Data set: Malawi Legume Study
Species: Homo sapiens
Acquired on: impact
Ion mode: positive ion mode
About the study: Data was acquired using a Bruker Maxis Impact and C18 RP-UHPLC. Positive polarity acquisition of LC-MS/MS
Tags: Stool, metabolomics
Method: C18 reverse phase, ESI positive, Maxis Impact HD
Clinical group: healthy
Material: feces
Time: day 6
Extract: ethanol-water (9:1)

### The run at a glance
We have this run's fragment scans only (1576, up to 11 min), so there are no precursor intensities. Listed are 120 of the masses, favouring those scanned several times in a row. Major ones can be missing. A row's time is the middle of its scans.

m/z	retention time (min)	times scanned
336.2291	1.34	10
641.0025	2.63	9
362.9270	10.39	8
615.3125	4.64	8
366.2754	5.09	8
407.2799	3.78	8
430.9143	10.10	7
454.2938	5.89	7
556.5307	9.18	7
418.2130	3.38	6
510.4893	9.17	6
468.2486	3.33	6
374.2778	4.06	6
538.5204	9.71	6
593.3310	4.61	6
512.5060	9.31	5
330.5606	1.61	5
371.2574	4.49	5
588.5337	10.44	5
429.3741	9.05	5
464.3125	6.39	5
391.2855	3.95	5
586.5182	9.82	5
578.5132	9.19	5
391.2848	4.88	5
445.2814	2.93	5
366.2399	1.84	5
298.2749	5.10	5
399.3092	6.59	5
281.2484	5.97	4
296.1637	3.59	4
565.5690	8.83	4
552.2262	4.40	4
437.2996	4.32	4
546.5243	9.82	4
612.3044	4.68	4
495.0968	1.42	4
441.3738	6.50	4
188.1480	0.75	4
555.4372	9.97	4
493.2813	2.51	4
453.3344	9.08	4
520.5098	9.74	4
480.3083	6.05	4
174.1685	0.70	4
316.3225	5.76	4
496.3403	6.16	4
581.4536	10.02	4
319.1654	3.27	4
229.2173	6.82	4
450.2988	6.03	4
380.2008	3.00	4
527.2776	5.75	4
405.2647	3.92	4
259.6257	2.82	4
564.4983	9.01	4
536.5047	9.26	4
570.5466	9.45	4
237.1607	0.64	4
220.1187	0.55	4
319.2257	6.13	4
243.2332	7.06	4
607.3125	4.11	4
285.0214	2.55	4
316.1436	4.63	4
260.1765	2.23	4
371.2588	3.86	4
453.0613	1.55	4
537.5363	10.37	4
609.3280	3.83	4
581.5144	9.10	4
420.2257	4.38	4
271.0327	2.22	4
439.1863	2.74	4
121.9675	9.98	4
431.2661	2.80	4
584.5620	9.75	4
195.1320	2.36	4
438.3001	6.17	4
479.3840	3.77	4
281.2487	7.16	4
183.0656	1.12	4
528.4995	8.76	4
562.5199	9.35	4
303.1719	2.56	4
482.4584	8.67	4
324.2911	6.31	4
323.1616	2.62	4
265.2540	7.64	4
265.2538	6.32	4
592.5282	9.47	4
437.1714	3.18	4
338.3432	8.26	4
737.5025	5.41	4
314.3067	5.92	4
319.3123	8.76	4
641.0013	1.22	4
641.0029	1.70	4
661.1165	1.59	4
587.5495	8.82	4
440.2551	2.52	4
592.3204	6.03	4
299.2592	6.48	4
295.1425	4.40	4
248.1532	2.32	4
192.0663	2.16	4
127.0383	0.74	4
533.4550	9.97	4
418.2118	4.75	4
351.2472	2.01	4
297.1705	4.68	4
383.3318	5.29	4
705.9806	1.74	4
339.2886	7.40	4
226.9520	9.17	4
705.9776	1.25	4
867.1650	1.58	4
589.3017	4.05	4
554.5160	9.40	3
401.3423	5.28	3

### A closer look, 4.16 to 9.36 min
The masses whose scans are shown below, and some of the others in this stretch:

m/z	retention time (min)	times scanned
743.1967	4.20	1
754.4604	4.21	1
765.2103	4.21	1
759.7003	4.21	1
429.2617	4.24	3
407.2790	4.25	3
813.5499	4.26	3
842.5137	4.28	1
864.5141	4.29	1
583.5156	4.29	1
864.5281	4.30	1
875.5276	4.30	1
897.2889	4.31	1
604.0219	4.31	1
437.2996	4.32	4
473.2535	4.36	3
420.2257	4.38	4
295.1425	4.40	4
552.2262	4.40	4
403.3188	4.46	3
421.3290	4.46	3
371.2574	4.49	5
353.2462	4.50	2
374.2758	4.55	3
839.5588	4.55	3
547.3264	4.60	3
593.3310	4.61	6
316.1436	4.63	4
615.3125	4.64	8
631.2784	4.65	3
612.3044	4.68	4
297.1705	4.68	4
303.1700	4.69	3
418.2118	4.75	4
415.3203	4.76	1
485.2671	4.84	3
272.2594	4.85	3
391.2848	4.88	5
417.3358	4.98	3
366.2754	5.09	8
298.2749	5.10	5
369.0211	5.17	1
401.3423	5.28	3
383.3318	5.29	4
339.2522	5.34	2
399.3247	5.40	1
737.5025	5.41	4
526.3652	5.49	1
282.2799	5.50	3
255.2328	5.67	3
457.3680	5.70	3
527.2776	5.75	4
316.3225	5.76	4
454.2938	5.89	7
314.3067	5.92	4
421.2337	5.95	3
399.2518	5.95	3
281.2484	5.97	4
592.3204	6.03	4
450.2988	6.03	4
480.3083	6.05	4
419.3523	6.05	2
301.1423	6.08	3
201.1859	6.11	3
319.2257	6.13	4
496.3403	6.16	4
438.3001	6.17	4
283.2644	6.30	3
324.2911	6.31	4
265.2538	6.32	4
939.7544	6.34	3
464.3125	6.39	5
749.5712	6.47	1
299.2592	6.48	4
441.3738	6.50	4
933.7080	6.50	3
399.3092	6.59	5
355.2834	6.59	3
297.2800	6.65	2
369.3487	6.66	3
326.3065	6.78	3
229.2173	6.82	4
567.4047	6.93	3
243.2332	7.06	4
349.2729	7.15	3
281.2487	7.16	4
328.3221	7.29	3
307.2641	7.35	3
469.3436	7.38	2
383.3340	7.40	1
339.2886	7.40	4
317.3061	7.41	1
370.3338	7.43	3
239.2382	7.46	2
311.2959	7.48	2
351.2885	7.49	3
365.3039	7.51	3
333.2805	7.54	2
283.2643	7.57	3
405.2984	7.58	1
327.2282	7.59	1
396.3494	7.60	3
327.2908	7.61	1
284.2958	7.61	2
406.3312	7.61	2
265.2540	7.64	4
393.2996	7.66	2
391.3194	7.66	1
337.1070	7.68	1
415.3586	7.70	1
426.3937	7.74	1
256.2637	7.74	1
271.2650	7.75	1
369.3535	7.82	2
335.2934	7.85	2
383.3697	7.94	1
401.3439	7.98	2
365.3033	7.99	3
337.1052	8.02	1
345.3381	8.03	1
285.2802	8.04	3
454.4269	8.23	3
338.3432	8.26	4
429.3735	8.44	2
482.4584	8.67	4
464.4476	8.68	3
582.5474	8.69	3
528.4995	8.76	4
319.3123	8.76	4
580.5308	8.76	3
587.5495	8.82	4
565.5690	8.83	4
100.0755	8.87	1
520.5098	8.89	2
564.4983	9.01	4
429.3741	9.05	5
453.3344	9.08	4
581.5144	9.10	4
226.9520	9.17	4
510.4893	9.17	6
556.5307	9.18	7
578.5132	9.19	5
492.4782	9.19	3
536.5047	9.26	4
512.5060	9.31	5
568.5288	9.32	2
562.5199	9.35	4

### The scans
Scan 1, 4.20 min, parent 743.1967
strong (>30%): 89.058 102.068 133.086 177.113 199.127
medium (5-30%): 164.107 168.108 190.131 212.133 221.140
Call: Small ions: 164.107 C10H14NO+.

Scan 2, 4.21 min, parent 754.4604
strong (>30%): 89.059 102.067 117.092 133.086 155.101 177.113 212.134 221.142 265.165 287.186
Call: Small ions: 133.086 C6H13O3+, 89.059 C4H9O2+.

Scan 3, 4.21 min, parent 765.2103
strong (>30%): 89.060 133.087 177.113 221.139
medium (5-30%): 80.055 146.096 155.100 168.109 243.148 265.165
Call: Small ions: 146.096 C10H12N+, 89.060 C4H9O2+.

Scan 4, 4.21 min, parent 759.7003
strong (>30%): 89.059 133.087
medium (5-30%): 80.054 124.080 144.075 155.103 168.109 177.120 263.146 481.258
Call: Small ions: 133.087 C6H13O3+, 89.059 C4H9O2+.

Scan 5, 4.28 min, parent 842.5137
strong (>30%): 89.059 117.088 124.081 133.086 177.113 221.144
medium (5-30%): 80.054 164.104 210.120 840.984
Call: Small ions: 133.086 C6H13O3+, 89.059 C4H9O2+.

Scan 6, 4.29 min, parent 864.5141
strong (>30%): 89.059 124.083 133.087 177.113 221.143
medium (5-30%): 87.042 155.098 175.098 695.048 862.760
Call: Small ions: 133.087 C6H13O3+, 89.059 C4H9O2+.

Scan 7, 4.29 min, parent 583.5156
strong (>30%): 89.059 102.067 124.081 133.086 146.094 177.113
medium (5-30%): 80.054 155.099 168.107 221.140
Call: Small ions: 89.059 C4H9O2+.

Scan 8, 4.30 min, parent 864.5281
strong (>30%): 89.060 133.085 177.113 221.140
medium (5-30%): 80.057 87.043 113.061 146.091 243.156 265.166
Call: Small ions: 113.061 C6H9O2+, 89.060 C4H9O2+, 87.043 C4H7O2+.

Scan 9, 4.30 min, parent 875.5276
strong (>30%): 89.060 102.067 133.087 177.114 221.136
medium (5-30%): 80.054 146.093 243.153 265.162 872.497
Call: Small ions: 89.060 C4H9O2+.

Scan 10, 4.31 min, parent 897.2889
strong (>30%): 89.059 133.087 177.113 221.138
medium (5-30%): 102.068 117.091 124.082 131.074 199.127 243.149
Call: Small ions: 133.087 C6H13O3+, 89.059 C4H9O2+.

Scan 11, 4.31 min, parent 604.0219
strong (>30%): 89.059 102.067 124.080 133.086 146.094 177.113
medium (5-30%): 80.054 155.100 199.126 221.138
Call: Small ions: 89.059 C4H9O2+.

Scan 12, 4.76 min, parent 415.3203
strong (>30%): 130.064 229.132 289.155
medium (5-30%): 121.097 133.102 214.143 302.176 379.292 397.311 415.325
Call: Small ions: 133.102 C10H13+, 121.097 C4H13N2O2+.

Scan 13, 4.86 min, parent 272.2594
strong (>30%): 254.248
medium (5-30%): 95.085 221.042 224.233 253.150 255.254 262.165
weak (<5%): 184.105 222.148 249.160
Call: Ion C16H34NO2+, likely [M+H]+ of C16H33NO2; structure open.
Peak formulas, by exact mass:
95.085 C7H11+
254.248 C16H32NO+ (loss of H2O)

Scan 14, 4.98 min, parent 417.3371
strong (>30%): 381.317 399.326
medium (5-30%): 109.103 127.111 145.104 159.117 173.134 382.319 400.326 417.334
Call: Ion formula C27H45O3+; adduct and structure open.
Ranked candidates:
epoxy-7alpha-hydroxycholesterol, CC(CCC1OC1(C)C)C1CCC2C3C(O)C=C4CC(O)CCC4(C)C3CCC12C as [M+H]+ (0.15)
Secalciferol, C=C1CCC(O)CC1=CC=C1CCCC2(C)C1CCC2C(C)CCC(O)C(C)(C)O as [M+H]+ (0.09)
5beta-Bufol, CC(CCCC(C)(O)CO)C1CCC2C3C(O)CC4CC(O)CCC4(C)C3CC(O)C12C as [M+H-2H2O]+ (0.04)
5alpha,8alpha-epidioxycholest-6-en-3beta-ol, CC(C)CCCC(C)C1CCC2C1(C)CCC1C23C=CC2(CC(O)CCC12C)OO3 as [M+H]+ (0.04)
other (0.68)
Peak formulas, by exact mass:
127.111 C8H15O+
159.117 C12H15+
381.317 C27H41O+ (loss of 2 H2O)
399.326 C27H43O2+ (loss of H2O)
417.334 C27H45O3+ precursor

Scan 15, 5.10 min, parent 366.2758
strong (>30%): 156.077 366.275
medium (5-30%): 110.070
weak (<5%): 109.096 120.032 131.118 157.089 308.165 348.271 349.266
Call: Ion C20H36N3O3+, likely [M+H]+ of C20H35N3O3; structure open.
Peak formulas, by exact mass:
110.070 C5H8N3+
131.118 C6H15N2O+
156.077 C6H10N3O2+
366.275 C20H36N3O3+ precursor

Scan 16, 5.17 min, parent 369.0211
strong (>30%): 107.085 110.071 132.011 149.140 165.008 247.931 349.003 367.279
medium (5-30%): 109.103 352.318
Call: Small ions: 149.140 C5H17N4O+, 110.071 C5H8N3+, 107.085 C8H11+.

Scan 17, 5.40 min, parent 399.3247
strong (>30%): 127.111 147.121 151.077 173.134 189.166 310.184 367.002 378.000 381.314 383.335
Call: Precursor loses H2O to 381.314.

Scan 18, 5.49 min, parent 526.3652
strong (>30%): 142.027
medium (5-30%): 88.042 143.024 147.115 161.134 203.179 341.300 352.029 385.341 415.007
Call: No confident match or formula.

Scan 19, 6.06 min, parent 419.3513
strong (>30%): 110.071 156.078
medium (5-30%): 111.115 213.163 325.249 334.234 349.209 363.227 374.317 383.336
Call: Ion formula C27H47O3+; adduct and structure open. This scan alone may not settle the call.

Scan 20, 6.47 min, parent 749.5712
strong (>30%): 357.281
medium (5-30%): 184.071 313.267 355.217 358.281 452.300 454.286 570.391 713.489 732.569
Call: Best ion formula, uncertain: C48H77O6+.
Peak formulas, by exact mass:
357.281 C24H37O2+

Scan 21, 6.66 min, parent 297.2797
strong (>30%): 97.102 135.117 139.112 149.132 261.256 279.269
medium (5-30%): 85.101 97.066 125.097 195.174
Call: Ion formula C19H37O2+; adduct and structure open. Class: Fatty Acyls.
Peak formulas, by exact mass:
85.101 C6H13+
97.102 C7H13+
135.117 C10H15+
139.112 C9H15O+
149.132 C11H17+
195.174 C13H23O+
261.256 C19H33+ (loss of 2 H2O)
279.269 C19H35O+ (loss of H2O)

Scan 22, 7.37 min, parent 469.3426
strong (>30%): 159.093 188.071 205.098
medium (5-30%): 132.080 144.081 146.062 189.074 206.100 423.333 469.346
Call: A weak lead: FA 18:1 amide of tryptophan, C29H44N2O3, [M+H]+. This scan alone may not settle the call.
Peak formulas, by exact mass:
132.080 C9H10N+
144.081 C10H10N+
188.071 C11H10NO2+
205.098 C11H13N2O2+
469.346 C29H45N2O3+ precursor

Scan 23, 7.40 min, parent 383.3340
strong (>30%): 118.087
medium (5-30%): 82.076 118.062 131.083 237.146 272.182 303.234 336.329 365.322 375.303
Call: Best ion formula, uncertain: C23H44NO3+. What was isolated is the M+1 isotope of that ion.

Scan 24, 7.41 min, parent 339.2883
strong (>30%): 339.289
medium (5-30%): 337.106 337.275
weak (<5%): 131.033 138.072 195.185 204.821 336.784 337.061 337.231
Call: Best ion formula, uncertain: C21H39O3+. This scan alone may not settle the call.

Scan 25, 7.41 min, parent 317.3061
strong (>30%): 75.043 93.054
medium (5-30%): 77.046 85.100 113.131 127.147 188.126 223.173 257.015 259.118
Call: A weak lead: MG O-16:0, C19H40O3, [M+H]+. This scan alone may not settle the call.
Peak formulas, by exact mass:
75.043 C3H7O2+
85.100 C6H13+
93.054 C3H9O3+

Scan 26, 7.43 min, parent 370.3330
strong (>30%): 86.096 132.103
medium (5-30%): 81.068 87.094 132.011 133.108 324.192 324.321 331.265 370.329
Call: Ion formula C22H44NO3+; adduct and structure open. This scan alone may not settle the call.
Peak formulas, by exact mass:
86.096 C5H12N+
132.103 C6H14NO2+
370.329 C22H44NO3+ precursor

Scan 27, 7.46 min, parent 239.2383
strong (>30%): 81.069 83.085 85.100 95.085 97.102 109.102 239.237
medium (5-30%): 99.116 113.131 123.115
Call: Ion C16H31O+, likely [M+H-H2O]+ of C16H32O2; structure open. Class: Fatty Acyls. This scan alone may not settle the call.
Ranked candidates for C16H32O2 [M+H-H2O]+:
Palmitic acid, CCCCCCCCCCCCCCCC(=O)O (0.42)
2,3-dimethyltetradecanoic acid, CCCCCCCCCCCC(C)C(C)C(=O)O (0.03)
other (0.55)
Peak formulas, by exact mass:
81.069 C6H9+
83.085 C6H11+
95.085 C7H11+
97.102 C7H13+
99.116 C7H15+
109.102 C8H13+
239.237 C16H31O+ precursor

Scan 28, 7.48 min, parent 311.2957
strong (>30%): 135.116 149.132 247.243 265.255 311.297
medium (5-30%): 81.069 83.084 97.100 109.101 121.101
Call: Ion formula C20H39O2+; adduct and structure open.
Peak formulas, by exact mass:
81.069 C6H9+
109.101 C8H13+
121.101 C9H13+
135.116 C10H15+
149.132 C11H17+
247.243 C18H31+
311.297 C20H39O2+ precursor

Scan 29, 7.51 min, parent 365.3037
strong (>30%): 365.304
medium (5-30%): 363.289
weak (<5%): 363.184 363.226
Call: Best ion formula, uncertain: C21H42NaO3+.

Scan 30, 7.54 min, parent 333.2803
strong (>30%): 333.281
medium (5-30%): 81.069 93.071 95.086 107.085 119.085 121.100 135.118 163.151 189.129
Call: Ion formula C22H37O2+; adduct and structure open. This scan alone may not settle the call.

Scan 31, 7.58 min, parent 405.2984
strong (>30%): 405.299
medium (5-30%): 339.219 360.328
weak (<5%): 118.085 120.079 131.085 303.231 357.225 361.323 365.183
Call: Small ions: 131.085 C10H11+.

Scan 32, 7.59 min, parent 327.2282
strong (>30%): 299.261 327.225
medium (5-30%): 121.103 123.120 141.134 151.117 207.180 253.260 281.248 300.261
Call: Not annotated.

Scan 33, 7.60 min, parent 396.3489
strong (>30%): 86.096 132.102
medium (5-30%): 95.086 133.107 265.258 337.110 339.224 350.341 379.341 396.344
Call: Probably FA 18:1 amide of leucine, C24H45NO3, as [M+H]+. This scan alone may not settle the call.
Peak formulas, by exact mass:
86.096 C5H12N+
95.086 C7H11+
132.102 C6H14NO2+
350.341 C23H44NO+ (loss of CH2O2)
396.344 C24H46NO3+ precursor

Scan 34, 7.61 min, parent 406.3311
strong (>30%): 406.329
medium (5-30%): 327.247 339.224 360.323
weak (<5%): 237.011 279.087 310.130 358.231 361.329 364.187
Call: Best ion formula, uncertain: C25H44NO3+. This scan alone may not settle the call.

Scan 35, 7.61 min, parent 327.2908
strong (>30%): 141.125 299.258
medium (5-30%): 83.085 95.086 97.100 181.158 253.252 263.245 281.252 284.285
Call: Best ion formula, uncertain: C20H39O3+.
Ranked candidates for C20H38O3 [M+H]+:
ethyl 3-oxooctadecanoate, CCCCCCCCCCCCCCCC(=O)CC(=O)OCC (0.05)
ethyl 8-(3-octyloxiran-2-yl)octanoate, CCCCCCCCC1OC1CCCCCCCC(=O)OCC (0.04)
2-Oxophytanic acid, CC(C)CCCC(C)CCCC(C)CCCC(C)C(=O)C(=O)O (0.04)
other (0.87)
Peak formulas, by exact mass:
83.085 C6H11+
95.086 C7H11+
181.158 C12H21O+
253.252 C17H33O+ (loss of C3H6O2)
299.258 C18H35O3+ (loss of C2H4)

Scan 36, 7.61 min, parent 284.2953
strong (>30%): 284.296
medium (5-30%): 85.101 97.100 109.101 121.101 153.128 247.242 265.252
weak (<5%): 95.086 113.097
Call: Best ion formula, uncertain: C18H38NO+.

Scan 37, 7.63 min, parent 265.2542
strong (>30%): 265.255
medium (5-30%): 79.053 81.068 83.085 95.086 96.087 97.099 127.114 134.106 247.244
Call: Precursor loses H2O to 247.244. Small ions: 95.086 C7H11+, 83.085 C6H11+.

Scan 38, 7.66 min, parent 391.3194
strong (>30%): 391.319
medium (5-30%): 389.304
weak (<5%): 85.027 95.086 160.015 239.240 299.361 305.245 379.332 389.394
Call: Formula candidates: C25H43O3+ 0.24. Small ions: 95.086 C7H11+.

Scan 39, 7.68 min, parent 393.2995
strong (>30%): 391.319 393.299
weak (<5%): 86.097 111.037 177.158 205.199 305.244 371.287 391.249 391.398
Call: Best ion formula, uncertain: C22H42NaO4+. Another ion of the same compound would help confirm this.

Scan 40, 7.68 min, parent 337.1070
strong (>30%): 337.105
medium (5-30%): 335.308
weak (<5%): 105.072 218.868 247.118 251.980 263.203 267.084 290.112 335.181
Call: Best ion formula, uncertain: C18H18NaO5+. Another ion of the same compound would help confirm this.

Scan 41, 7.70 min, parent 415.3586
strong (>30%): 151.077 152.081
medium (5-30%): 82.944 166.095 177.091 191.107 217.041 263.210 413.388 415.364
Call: Best ion formula, uncertain: C28H47O2+. Some main peaks are unassigned, so the spectrum may be mixed.

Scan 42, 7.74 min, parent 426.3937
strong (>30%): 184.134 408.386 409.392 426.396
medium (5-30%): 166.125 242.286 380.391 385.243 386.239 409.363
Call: Best ion formula, uncertain: C26H52NO3+.
Peak formulas, by exact mass:
184.134 C10H18NO2+
380.391 C25H50NO+ (loss of CH2O2)
408.386 C26H50NO2+ (loss of H2O)
426.396 C26H52NO3+ precursor

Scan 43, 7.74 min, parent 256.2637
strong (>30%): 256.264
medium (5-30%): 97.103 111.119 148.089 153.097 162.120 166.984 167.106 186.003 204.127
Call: Ion formula C16H34NO+; adduct and structure open. This scan alone may not settle the call.

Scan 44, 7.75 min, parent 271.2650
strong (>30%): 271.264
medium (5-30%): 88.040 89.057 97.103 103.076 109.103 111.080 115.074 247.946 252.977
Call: Ion formula C17H35O2+; adduct and structure open. This scan alone may not settle the call.

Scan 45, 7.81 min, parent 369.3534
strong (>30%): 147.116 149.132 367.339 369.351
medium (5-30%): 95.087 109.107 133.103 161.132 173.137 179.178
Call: Ion formula C27H45+; adduct and structure open.

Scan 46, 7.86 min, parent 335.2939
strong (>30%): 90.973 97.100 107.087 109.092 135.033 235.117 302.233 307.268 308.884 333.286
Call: Best ion formula, uncertain: C22H39O2+. This scan alone may not settle the call. Some main peaks are unassigned, so the spectrum may be mixed.

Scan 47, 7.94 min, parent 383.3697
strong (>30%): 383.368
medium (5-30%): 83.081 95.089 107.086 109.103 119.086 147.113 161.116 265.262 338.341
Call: Best ion formula, uncertain: C28H47+. This scan alone may not settle the call.

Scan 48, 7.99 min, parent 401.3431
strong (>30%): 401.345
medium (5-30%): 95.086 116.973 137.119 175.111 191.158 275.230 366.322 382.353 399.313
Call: Small ions: 95.086 C7H11+.

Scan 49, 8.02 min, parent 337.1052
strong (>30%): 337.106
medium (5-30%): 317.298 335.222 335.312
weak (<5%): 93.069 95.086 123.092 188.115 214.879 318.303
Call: Best ion formula, uncertain: C18H18NaO5+. This scan alone may not settle the call.

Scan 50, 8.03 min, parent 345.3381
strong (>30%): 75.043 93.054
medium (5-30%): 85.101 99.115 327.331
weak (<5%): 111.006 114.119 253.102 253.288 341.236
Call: A weak lead: MG O-18:0, C21H44O3, [M+H]+. This scan alone may not settle the call.
Peak formulas, by exact mass:
75.043 C3H7O2+
85.101 C6H13+
93.054 C3H9O3+

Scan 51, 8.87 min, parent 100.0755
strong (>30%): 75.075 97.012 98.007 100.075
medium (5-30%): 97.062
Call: Best ion formula, uncertain: C5H10NO+. Some main peaks are unassigned, so the spectrum may be mixed.

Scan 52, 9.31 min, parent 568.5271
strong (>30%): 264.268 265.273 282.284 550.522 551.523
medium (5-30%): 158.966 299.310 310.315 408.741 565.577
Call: Ion formula C35H70NO4+; adduct and structure open. This scan alone may not settle the call.

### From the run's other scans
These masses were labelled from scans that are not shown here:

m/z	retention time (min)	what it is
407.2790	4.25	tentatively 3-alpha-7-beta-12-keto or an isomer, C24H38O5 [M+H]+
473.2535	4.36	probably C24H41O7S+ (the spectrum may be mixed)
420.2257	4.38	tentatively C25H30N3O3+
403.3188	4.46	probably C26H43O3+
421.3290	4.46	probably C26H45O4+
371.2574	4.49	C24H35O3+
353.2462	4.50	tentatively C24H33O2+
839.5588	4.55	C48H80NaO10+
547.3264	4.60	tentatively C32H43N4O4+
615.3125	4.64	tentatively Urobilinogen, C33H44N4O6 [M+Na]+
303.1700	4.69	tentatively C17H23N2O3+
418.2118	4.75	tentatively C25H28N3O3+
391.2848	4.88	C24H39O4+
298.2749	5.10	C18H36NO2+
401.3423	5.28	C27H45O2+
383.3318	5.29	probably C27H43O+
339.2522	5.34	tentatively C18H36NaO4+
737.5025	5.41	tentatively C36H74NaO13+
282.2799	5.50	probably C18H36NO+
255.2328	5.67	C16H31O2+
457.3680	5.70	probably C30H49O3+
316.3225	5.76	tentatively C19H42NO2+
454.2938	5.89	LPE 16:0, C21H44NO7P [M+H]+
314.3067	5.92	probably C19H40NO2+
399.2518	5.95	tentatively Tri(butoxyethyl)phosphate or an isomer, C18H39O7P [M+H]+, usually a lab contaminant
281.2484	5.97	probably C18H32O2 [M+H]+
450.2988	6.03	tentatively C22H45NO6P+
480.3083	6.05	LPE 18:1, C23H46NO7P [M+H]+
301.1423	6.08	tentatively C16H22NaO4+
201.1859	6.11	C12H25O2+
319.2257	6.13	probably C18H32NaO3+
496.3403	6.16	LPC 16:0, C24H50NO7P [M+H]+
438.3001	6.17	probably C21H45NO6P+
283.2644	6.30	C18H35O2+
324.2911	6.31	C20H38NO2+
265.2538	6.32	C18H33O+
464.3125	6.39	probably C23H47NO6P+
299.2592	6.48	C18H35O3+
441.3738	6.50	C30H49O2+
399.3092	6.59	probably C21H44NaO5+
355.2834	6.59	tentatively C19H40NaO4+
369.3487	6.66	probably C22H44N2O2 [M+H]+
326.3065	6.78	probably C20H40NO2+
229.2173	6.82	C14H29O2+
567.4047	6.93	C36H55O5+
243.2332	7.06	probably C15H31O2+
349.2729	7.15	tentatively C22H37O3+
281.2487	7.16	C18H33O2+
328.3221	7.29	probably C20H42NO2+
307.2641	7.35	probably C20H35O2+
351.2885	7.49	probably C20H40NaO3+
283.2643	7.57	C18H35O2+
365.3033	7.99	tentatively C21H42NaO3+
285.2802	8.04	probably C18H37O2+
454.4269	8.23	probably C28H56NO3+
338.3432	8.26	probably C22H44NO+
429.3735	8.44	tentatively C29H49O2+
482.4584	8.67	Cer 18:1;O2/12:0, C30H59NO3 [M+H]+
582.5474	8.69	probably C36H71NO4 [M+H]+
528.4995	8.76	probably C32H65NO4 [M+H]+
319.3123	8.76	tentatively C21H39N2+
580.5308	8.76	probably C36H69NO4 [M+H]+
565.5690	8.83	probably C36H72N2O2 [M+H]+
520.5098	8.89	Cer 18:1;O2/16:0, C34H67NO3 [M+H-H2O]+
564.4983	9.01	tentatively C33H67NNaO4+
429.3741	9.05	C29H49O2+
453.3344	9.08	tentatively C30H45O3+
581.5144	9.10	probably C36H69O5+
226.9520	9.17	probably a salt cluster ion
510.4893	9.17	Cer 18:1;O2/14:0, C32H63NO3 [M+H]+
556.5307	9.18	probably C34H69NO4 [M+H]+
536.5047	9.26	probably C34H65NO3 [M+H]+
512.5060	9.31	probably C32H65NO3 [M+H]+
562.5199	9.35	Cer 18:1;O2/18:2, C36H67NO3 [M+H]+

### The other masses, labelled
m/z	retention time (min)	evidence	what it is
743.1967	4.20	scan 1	unassigned
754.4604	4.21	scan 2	unassigned
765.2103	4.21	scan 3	unassigned
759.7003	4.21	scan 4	unassigned
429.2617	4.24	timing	probably [M+Na]+ of the molecule that gives 407.2790 (tentatively 3-alpha-7-beta-12-keto or an isomer)
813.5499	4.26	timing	probably [2M+H]+ of the molecule that gives 407.2790 (tentatively 3-alpha-7-beta-12-keto or an isomer)
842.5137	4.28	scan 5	unassigned
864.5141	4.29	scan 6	unassigned
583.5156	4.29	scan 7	unassigned
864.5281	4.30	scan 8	unassigned
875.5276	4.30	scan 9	unassigned
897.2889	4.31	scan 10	unassigned
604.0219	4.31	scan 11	unassigned
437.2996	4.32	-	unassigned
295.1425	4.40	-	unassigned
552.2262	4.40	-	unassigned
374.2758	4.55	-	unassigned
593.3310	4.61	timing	probably [M+H]+ of the molecule that gives 615.3125 (tentatively Urobilinogen)
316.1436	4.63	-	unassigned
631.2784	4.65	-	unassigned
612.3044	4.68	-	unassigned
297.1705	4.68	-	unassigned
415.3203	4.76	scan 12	unassigned
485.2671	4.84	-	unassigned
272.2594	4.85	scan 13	probably C16H33NO2 [M+H]+
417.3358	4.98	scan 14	C27H45O3+
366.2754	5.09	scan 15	probably C20H35N3O3 [M+H]+
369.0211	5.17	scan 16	unassigned
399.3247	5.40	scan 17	unassigned
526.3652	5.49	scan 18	unassigned
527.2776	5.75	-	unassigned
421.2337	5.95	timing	probably [M+Na]+ of the molecule that gives 399.2518 (tentatively Tri(butoxyethyl)phosphate or an isomer), usually a lab contaminant
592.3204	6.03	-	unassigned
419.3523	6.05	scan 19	probably C27H47O3+
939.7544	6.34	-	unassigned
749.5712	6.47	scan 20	tentatively C48H77O6+
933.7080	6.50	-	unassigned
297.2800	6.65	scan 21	C19H37O2+
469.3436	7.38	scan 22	tentatively FA 18:1 amide of tryptophan, C29H44N2O3 [M+H]+
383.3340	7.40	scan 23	perhaps an isotope peak of C23H44NO3+
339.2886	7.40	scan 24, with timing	tentatively C21H39O3+, though it may just be [M+Na]+ of the molecule that gives 317.3061 (tentatively MG O-16:0)
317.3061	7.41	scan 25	tentatively MG O-16:0, C19H40O3 [M+H]+
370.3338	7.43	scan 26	probably C22H44NO3+
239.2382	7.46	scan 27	probably C16H32O2 [M+H-H2O]+
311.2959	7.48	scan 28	C20H39O2+
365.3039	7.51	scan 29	tentatively C21H42NaO3+
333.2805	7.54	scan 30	probably C22H37O2+
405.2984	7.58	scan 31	unassigned
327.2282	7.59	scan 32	unassigned
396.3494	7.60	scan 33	likely FA 18:1 amide of leucine, C24H45NO3 [M+H]+
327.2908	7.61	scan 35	tentatively C20H39O3+
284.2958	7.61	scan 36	tentatively C18H38NO+
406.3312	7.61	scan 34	tentatively C25H44NO3+
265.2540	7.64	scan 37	unassigned
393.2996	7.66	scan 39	tentatively C22H42NaO4+
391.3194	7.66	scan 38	unassigned
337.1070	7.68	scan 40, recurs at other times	tentatively C18H18NaO5+ (perhaps background, or a peak's tail)
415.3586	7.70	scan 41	tentatively C28H47O2+ (the spectrum may be mixed)
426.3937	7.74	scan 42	tentatively C26H52NO3+
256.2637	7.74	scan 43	probably C16H34NO+
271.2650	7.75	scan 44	probably C17H35O2+
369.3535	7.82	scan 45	probably C27H45+
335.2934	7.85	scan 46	tentatively C22H39O2+ (the spectrum may be mixed)
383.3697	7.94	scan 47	tentatively C28H47+
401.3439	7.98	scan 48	unassigned
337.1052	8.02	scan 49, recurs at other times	tentatively C18H18NaO5+ (perhaps background, or a peak's tail)
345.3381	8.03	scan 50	tentatively MG O-18:0, C21H44O3 [M+H]+
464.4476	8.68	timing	probably [M+H-H2O]+ of the molecule that gives 482.4584 (Cer 18:1;O2/12:0)
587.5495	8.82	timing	probably [M+Na]+ of the molecule that gives 565.5690 (C36H72N2O2)
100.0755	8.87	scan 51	tentatively C5H10NO+ (the spectrum may be mixed)
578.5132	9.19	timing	probably [M+Na]+ of the molecule that gives 556.5307 (C34H69NO4)
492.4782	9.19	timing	probably [M+H-H2O]+ of the molecule that gives 510.4893 (Cer 18:1;O2/14:0)
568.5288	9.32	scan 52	probably C35H70NO4+

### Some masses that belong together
- At 4.25 min, 3 masses probably come from one molecule, tentatively 3-alpha-7-beta-12-keto or an isomer (C24H38O5): 407.2790 [M+H]+, 429.2617 [M+Na]+ and 813.5499 [2M+H]+.
- At 4.64 min, 2 masses probably come from one molecule, tentatively Urobilinogen (C33H44N4O6): 615.3125 [M+Na]+ and 593.3310 [M+H]+.
- At 5.95 min, 2 masses probably come from one molecule, tentatively Tri(butoxyethyl)phosphate or an isomer (C18H39O7P), usually a lab contaminant: 399.2518 [M+H]+ and 421.2337 [M+Na]+.
- At 8.67 min, 2 masses probably come from one molecule, Cer 18:1;O2/12:0 (C30H59NO3): 482.4584 [M+H]+ and 464.4476 [M+H-H2O]+.
- At 8.83 min, 2 masses probably come from one molecule, C36H72N2O2: 565.5690 [M+H]+ and 587.5495 [M+Na]+.
- At 9.17 min, 2 masses probably come from one molecule, Cer 18:1;O2/14:0 (C32H63NO3): 510.4893 [M+H]+ and 492.4782 [M+H-H2O]+.
- At 9.18 min, 2 masses probably come from one molecule, C34H69NO4: 556.5307 [M+H]+ and 578.5132 [M+Na]+.